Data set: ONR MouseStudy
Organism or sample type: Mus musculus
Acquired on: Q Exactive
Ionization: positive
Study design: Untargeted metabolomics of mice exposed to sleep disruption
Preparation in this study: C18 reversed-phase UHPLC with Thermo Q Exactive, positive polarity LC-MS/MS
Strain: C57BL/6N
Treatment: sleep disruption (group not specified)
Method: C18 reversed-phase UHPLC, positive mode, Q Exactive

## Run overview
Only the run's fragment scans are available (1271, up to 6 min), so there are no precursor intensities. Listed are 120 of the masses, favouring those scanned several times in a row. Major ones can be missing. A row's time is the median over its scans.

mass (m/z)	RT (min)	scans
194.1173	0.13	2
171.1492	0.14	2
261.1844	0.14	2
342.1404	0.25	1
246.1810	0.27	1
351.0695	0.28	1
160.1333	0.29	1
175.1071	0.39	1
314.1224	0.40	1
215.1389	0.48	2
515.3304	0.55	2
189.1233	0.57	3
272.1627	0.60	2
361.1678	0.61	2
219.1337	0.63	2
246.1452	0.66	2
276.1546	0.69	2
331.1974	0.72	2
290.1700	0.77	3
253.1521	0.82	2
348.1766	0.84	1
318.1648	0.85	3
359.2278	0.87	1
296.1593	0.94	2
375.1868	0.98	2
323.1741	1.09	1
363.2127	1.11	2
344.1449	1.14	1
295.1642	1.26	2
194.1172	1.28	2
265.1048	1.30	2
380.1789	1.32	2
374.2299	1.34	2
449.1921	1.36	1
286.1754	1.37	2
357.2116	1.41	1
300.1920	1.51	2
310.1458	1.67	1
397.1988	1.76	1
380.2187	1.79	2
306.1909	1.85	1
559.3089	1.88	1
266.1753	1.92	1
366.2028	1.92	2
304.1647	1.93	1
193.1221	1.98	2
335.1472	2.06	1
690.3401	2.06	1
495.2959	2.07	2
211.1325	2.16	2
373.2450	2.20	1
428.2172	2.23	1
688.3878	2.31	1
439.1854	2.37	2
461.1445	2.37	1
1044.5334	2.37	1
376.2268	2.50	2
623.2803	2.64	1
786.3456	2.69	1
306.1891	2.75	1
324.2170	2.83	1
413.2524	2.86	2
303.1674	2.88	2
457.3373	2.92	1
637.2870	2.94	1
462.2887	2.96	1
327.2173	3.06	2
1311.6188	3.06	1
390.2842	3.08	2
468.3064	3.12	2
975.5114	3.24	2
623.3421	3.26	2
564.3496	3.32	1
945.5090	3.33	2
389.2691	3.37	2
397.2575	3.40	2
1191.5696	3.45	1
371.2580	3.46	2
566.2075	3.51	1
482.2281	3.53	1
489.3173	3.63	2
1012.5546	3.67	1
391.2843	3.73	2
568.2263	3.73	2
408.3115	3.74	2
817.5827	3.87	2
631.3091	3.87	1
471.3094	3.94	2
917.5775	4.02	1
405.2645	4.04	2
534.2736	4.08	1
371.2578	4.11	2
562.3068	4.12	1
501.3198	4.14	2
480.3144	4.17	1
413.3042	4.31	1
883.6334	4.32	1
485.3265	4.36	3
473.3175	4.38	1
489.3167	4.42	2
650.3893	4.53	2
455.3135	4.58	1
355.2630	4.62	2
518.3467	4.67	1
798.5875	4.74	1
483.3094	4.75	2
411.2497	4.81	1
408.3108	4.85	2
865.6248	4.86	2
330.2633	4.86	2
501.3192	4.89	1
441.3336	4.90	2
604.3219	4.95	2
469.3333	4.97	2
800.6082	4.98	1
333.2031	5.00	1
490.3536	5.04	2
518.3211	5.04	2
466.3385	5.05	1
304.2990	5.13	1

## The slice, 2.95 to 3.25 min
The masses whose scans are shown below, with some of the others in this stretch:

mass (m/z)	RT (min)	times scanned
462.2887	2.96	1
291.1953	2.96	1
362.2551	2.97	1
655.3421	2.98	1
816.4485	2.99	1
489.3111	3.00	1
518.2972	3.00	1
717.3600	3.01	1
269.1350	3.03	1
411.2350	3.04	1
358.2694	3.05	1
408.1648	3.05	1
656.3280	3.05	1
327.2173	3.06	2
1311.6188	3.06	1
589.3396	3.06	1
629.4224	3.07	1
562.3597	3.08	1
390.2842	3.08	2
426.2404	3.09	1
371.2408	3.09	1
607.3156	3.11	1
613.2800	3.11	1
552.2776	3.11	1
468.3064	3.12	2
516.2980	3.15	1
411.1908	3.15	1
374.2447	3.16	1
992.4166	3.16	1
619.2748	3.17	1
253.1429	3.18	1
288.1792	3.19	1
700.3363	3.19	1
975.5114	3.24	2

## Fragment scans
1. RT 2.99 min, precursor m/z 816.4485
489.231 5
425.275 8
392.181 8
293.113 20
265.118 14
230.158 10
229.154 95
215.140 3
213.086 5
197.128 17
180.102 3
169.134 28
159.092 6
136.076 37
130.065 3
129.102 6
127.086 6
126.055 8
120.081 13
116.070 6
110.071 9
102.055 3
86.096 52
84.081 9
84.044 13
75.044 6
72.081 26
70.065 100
Ion C40H62N7O11+, likely [M+H]+ of C40H61N7O11; structure open. Confidence 0.88.
Peaks: 70.065 C4H8N+; 72.081 C4H10N+; 75.044 C3H7O2+; 84.044 C4H6NO+; 84.081 C5H10N+; 86.096 C5H12N+; 110.071 C5H8N3+; 116.070 C5H10NO2+; 120.081 C8H10N+; 126.055 C6H8NO2+; 127.086 C6H11N2O+; 129.102 C6H13N2O+; 136.076 C8H10NO+; 159.092 C10H11N2+; 169.134 C9H17N2O+; 197.128 C10H17N2O2+; 229.154 C11H21N2O3+; 265.118 C13H17N2O4+

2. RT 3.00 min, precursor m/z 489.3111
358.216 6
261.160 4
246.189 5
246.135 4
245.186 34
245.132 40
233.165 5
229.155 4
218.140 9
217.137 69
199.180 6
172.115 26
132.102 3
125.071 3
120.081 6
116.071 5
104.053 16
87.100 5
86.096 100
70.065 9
Fragments with one fitting formula: 120.081 C8H10N+, 86.096 C5H12N+, 70.065 C4H8N+.

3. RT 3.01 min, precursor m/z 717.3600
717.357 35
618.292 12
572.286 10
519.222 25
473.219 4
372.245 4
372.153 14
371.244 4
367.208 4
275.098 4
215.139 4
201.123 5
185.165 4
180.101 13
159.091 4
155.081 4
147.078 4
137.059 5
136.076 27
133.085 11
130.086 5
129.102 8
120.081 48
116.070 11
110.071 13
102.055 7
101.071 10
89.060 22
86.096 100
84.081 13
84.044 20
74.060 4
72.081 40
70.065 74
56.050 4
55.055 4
Ion C36H50N6NaO8+, likely [M+Na]+ of C36H50N6O8; structure open. Confidence 0.88. Likely class: Polypeptides. This ion alone may not settle the call.
Peaks: 70.065 C4H8N+; 72.081 C4H10N+; 74.060 C3H8NO+; 84.044 C4H6NO+; 84.081 C5H10N+; 86.096 C5H12N+; 101.071 C4H9N2O+; 102.055 C4H8NO2+; 110.071 C5H8N3+; 116.070 C5H10NO2+; 120.081 C8H10N+; 129.102 C6H13N2O+; 130.086 C6H12NO2+; 136.076 C8H10NO+; 137.059 C8H9O2+; 147.078 C8H12NaO+; 180.101 C10H14NO2+; 201.123 C9H17N2O3+; 275.098 C9H15N4O6+; 717.357 precursor

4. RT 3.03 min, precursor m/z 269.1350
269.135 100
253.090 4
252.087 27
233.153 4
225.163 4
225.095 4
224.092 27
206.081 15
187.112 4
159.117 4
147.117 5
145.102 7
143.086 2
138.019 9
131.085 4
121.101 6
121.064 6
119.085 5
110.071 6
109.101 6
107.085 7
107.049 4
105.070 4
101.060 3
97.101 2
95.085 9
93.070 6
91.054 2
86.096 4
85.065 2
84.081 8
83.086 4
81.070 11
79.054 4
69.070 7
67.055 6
Fragments with one fitting formula: 159.117 C12H15+, 145.102 C11H13+, 143.086 C11H11+, 131.085 C10H11+, 119.085 C9H11+, 110.071 C5H8N3+, 109.101 C8H13+, 107.085 C8H11+, 105.070 C8H9+, 101.060 C5H9O2+, 97.101 C7H13+, 95.085 C7H11+, 93.070 C7H9+, 91.054 C7H7+, 83.086 C6H11+, 81.070 C6H9+, 79.054 C6H7+, 69.070 C5H9+, 67.055 C5H7+.

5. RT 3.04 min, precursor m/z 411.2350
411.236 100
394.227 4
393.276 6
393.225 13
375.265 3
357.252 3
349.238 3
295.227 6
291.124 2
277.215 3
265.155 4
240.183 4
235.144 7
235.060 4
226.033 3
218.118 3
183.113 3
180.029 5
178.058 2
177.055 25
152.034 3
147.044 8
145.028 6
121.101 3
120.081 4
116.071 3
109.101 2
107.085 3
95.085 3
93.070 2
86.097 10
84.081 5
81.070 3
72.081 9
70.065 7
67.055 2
Precursor loses H2O to 393.225. Fragments with one fitting formula: 120.081 C8H10N+, 116.071 C5H10NO2+, 109.101 C8H13+, 107.085 C8H11+, 95.085 C7H11+, 93.070 C7H9+, 86.097 C5H12N+, 84.081 C5H10N+, 81.070 C6H9+, 72.081 C4H10N+, 70.065 C4H8N+, 67.055 C5H7+.

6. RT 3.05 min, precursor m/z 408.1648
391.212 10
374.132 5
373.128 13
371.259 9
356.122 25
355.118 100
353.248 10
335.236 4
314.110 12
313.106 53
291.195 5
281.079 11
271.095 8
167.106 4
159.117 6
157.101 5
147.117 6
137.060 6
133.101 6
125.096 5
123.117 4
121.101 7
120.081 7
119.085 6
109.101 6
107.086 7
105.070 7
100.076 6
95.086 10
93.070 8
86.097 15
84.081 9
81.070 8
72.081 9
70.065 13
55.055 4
Ion C20H26NO8+, likely [M+NH4]+ of C20H22O8; structure open. Confidence 0.71.
Possible structures for C20H22O8 [M+NH4]+ (probability): COc1cc(CCC(=O)O)cc(-c2cc(CCC(=O)O)cc(OC)c2O)c1O: 43%; COc1ccc(-c2c(C(=O)O)cc(OC)c(OC)c2OC)c(CCC(=O)O)c1: 5%; none of these: 52%
Peaks: 55.055 C4H7+; 81.070 C6H9+; 93.070 C7H9+; 95.086 C7H11+; 105.070 C8H9+; 107.086 C8H11+; 109.101 C8H13+; 119.085 C9H11+; 123.117 C9H15+; 125.096 C8H13O+; 133.101 C10H13+; 137.060 C8H9O2+; 147.117 C11H15+; 157.101 C12H13+; 159.117 C12H15+; 167.106 C10H15O2+; 271.095 C16H15O4+; 281.079 C17H13O4+; 313.106 C18H17O5+; 355.118 C20H19O6+ (loss of 2 H2O + NH3); 373.128 C20H21O7+ (loss of H2O + NH3)

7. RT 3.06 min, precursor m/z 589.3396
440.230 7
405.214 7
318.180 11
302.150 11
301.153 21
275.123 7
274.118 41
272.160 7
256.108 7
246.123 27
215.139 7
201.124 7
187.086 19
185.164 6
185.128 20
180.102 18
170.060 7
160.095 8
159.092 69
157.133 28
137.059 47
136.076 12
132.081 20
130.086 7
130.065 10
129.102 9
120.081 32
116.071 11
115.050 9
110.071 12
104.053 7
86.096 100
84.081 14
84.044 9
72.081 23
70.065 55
Fragments with one fitting formula: 159.092 C10H11N2+, 136.076 C8H10NO+, 132.081 C9H10N+, 130.065 C9H8N+, 120.081 C8H10N+, 116.071 C5H10NO2+, 115.050 C4H7N2O2+, 86.096 C5H12N+, 84.081 C5H10N+, 84.044 C4H6NO+, 72.081 C4H10N+, 70.065 C4H8N+.

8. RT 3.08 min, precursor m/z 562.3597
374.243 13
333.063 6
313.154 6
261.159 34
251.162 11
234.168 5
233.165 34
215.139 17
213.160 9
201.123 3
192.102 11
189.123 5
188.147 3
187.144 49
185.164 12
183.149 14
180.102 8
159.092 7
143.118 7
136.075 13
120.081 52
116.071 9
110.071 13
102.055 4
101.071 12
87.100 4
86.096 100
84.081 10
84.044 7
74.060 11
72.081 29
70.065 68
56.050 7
Ion C29H48N5O6+, likely [M+H]+ of C29H47N5O6; structure open. This scan alone may not settle the call. Confidence 0.91.
Peaks: 56.050 C3H6N+; 70.065 C4H8N+; 72.081 C4H10N+; 74.060 C3H8NO+; 84.044 C4H6NO+; 84.081 C5H10N+; 86.096 C5H12N+; 101.071 C4H9N2O+; 110.071 C5H8N3+; 116.071 C5H10NO2+; 120.081 C8H10N+; 136.075 C8H10NO+; 143.118 C7H15N2O+; 159.092 C10H11N2+; 180.102 C10H14NO2+; 183.149 C10H19N2O+; 185.164 C10H21N2O+; 187.144 C9H19N2O2+; 189.123 C8H17N2O3+; 192.102 C11H14NO2+; 213.160 C11H21N2O2+; 215.139 C10H19N2O3+; 233.165 C14H21N2O+; 251.162 C13H21N3O2+•; 261.159 C15H21N2O2+; 313.154 C18H21N2O3+; 374.243 C21H32N3O3+

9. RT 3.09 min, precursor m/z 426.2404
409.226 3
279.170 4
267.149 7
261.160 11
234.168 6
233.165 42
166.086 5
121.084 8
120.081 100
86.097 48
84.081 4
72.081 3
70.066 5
Ion C24H32N3O4+, likely [M+H]+ of C24H31N3O4; structure open. Confidence 0.98. Likely class: Polypeptides.
Possible structures for C24H31N3O4 [M+H]+ (probability): Phe-Leu-Phe, CC(C)CC(NC(=O)C(N)Cc1ccccc1)C(=O)NC(Cc1ccccc1)C(=O)O: 25%; Leu-Phe-Phe, CC(C)CC(N)C(=O)NC(Cc1ccccc1)C(=O)NC(Cc1ccccc1)C(=O)O: 14%; Phe-Phe-Leu, CC(C)CC(NC(=O)C(Cc1ccccc1)NC(=O)C(N)Cc1ccccc1)C(=O)O: 4%; Phe-Ile-Phe, CCC(C)C(NC(=O)C(N)Cc1ccccc1)C(=O)NC(Cc1ccccc1)C(=O)O: 3%; none of these: 54%
Peaks: 70.066 C4H8N+; 84.081 C5H10N+; 86.097 C5H12N+; 120.081 C8H10N+; 166.086 C9H12NO2+; 233.165 C14H21N2O+; 261.160 C15H21N2O2+; 267.149 C17H19N2O+; 279.170 C15H23N2O3+

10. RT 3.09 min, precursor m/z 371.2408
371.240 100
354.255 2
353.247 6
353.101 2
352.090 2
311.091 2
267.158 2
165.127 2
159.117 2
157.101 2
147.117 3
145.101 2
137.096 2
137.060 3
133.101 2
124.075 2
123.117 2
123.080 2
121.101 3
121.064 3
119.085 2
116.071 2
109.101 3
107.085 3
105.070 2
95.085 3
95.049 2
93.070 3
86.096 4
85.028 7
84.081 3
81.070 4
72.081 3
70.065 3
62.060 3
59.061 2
Fragments with one fitting formula: 159.117 C12H15+, 157.101 C12H13+, 147.117 C11H15+, 145.101 C11H13+, 133.101 C10H13+, 123.117 C9H15+, 119.085 C9H11+, 116.071 C5H10NO2+, 109.101 C8H13+, 107.085 C8H11+, 105.070 C8H9+, 95.085 C7H11+, 93.070 C7H9+, 86.096 C5H12N+, 85.028 C4H5O2+, 84.081 C5H10N+, 81.070 C6H9+, 72.081 C4H10N+, 70.065 C4H8N+, 62.060 C2H8NO+, 59.061 C2H7N2+.

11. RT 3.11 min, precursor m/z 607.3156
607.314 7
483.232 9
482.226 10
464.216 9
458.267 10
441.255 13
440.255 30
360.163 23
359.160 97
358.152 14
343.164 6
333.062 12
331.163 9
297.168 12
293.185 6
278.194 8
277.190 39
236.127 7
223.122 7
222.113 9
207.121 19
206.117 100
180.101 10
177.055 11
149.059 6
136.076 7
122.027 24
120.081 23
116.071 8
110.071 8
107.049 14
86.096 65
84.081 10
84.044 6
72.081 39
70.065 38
Ion C33H43N4O7+, likely [M+H]+ of C33H42N4O7; structure open. This scan alone may not settle the call. Confidence 0.75.
Peaks: 70.065 C4H8N+; 72.081 C4H10N+; 84.044 C4H6NO+; 84.081 C5H10N+; 86.096 C5H12N+; 107.049 C7H7O+; 110.071 C5H8N3+; 116.071 C5H10NO2+; 120.081 C8H10N+; 136.076 C8H10NO+; 149.059 C9H9O2+; 177.055 C10H9O3+; 180.101 C8H12N4O+•; 206.117 C12H16NO2+; 222.113 C12H16NO3+; 223.122 C15H15N2+; 236.127 C13H18NO3+; 277.190 C16H25N2O2+; 293.185 C16H25N2O3+; 297.168 C14H23N3O4+•; 333.062 C17H9N4O4+; 343.164 C19H23N2O4+; 358.152 C19H22N2O5+•; 359.160 C19H23N2O5+; 440.255 C25H34N3O4+; 464.216 C26H30N3O5+; 482.226 C26H32N3O6+; 607.314 precursor

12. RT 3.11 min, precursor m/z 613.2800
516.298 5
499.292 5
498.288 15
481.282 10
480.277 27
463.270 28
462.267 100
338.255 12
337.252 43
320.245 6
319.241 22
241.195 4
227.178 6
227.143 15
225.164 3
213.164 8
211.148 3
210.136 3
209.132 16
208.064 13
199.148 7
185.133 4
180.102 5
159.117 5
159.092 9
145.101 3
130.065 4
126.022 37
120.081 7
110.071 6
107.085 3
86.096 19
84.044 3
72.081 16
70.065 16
[M+NH4]+ of C26H45NO10S2; a weak lead is 3-Sulfocholyltaurine, CC(CCC(=O)NCCS(=O)(=O)O)C1CCC2C3C(O)CC4CC(OS(=O)(=O)O)CCC4(C)C3CC(O)C12C or something close to it. Confidence 0.52. Likely class: Steroids and steroid derivatives.
Possible structures for C26H45NO10S2 [M+NH4]+ (probability): 3-Sulfocholyltaurine, CC(CCC(=O)NCCS(=O)(=O)O)C1CCC2C3C(O)CC4CC(OS(=O)(=O)O)CCC4(C)C3CC(O)C12C: 28%; CC(CCC(=O)NCCS(=O)(=O)O)C1CCC2C3C(OS(=O)(=O)O)CC4CC(O)CCC4(C)C3CC(O)C12C: 14%; CC(CCC(=O)NCCS(=O)(=O)O)C1CCC2C3C(O)CC4CC(O)CCC4(C)C3CC(OS(=O)(=O)O)C12C (in silico): 3%; none of these: 55%
Peaks: 70.065 C4H8N+; 72.081 C4H10N+; 86.096 C5H12N+; 120.081 C8H10N+; 126.022 C2H8NO3S+; 130.065 C9H8N+; 159.092 C10H11N2+; 159.117 C12H15+; 180.102 C10H14NO2+; 199.148 C15H19+; 208.064 C7H14NO4S+; 213.164 C16H21+; 227.143 C16H19O+; 241.195 C18H25+; 480.277 C22H42NO10+; 516.298 C26H46NO7S+ (loss of H3NO3S)

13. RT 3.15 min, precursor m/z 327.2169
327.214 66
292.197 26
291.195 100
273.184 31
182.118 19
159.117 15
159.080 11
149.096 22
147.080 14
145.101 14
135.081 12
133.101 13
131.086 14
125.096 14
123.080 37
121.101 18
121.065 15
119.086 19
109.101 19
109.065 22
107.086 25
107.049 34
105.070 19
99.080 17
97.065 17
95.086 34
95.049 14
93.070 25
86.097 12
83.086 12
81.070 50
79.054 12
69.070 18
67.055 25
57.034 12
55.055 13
Precursor loses 2 H2O to 291.195, 3 H2O to 273.184. Fragments with one fitting formula: 149.096 C10H13O+, 135.081 C9H11O+, 133.101 C10H13+, 119.086 C9H11+, 109.101 C8H13+, 107.086 C8H11+, 105.070 C8H9+, 95.086 C7H11+, 93.070 C7H9+, 86.097 C5H12N+, 83.086 C6H11+, 81.070 C6H9+, 79.054 C6H7+, 69.070 C5H9+, 67.055 C5H7+, 57.034 C3H5O+, 55.055 C4H7+.

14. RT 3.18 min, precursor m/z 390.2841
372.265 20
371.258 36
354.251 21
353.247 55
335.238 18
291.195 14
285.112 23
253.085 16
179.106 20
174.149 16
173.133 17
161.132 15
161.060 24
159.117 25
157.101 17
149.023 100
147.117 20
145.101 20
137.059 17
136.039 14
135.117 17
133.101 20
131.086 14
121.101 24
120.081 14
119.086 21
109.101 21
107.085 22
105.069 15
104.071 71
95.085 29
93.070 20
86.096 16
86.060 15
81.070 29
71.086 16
Ion formula probably C20H40NO6+. This scan alone may not settle the call. Confidence 0.66.
Peaks: 71.086 C5H11+; 81.070 C6H9+; 93.070 C7H9+; 95.085 C7H11+; 105.069 C8H9+; 107.085 C8H11+; 109.101 C8H13+; 119.086 C9H11+; 131.086 C10H11+; 133.101 C10H13+; 135.117 C10H15+; 137.059 C8H9O2+; 145.101 C11H13+; 147.117 C11H15+; 149.023 C8H5O3+; 157.101 C12H13+; 159.117 C12H15+; 161.060 C10H9O2+; 161.132 C12H17+; 173.133 C13H17+; 174.149 C9H20NO2+; 179.106 C11H15O2+; 291.195 C18H27O3+

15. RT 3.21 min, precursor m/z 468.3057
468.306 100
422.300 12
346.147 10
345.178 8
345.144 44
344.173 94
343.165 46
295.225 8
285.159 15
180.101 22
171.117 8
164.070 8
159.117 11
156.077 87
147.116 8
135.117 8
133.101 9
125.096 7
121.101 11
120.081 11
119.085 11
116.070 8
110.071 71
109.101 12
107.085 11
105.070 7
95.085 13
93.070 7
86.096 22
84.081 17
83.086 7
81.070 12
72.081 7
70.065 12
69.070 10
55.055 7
Ion C24H42N3O6+, likely [M+H]+ of C24H41N3O6; structure open. This scan alone may not settle the call. Confidence 0.77.
Possible structures for C24H41N3O6 [M+H]+ (probability): CCCCCCCCC1OOC(CCCCCCCC(=O)NC(Cc2cnc[nH]2)C(=O)O)O1 (in silico): 10%; none of these: 90%
Peaks: 55.055 C4H7+; 69.070 C5H9+; 70.065 C4H8N+; 72.081 C4H10N+; 81.070 C6H9+; 83.086 C6H11+; 84.081 C5H10N+; 86.096 C5H12N+; 93.070 C7H9+; 95.085 C7H11+; 105.070 C8H9+; 107.085 C8H11+; 109.101 C8H13+; 110.071 C5H8N3+; 116.070 C5H10NO2+; 119.085 C9H11+; 120.081 C8H10N+; 125.096 C8H13O+; 133.101 C10H13+; 135.117 C10H15+; 147.116 C11H15+; 156.077 C6H10N3O2+; 159.117 C12H15+; 164.070 C9H10NO2+; 171.117 C13H15+; 180.101 C10H14NO2+; 422.300 C23H40N3O4+ (loss of CH2O2); 468.306 precursor

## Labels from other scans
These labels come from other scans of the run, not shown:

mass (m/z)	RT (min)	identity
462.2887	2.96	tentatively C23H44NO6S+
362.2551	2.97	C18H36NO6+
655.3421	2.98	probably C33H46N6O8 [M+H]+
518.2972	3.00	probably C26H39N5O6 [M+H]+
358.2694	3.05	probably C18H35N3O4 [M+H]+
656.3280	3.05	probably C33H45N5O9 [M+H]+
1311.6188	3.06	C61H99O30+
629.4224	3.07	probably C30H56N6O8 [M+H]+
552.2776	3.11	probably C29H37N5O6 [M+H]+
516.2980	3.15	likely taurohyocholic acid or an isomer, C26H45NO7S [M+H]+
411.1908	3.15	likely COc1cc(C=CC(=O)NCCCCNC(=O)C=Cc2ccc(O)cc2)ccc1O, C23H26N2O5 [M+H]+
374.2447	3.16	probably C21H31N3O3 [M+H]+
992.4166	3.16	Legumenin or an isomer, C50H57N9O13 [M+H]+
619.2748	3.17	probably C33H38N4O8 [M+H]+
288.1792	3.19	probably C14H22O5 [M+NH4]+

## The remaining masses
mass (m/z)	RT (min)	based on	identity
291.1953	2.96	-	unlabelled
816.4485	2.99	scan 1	probably C40H61N7O11 [M+H]+
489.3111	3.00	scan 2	unlabelled
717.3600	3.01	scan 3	probably C36H50N6O8 [M+Na]+
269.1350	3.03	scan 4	unlabelled
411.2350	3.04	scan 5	unlabelled
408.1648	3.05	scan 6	probably C20H22O8 [M+NH4]+
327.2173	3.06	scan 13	unlabelled
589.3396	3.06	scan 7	unlabelled
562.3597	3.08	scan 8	probably C29H47N5O6 [M+H]+
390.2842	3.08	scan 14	tentatively C20H40NO6+
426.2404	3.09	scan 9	probably C24H31N3O4 [M+H]+
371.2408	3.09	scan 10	unlabelled
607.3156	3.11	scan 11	probably C33H42N4O7 [M+H]+
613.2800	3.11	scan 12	tentatively 3-Sulfocholyltaurine or an isomer, C26H45NO10S2 [M+NH4]+
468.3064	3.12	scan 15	probably C24H41N3O6 [M+H]+
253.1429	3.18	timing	probably [M+H-H2O]+ of the molecule that gives 288.1792 (C14H22O5)
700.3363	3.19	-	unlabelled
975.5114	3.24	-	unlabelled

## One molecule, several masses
- At 3.19 min, 2 masses probably come from one molecule, C14H22O5: 288.1792 [M+NH4]+ and 253.1429 [M+H-H2O]+.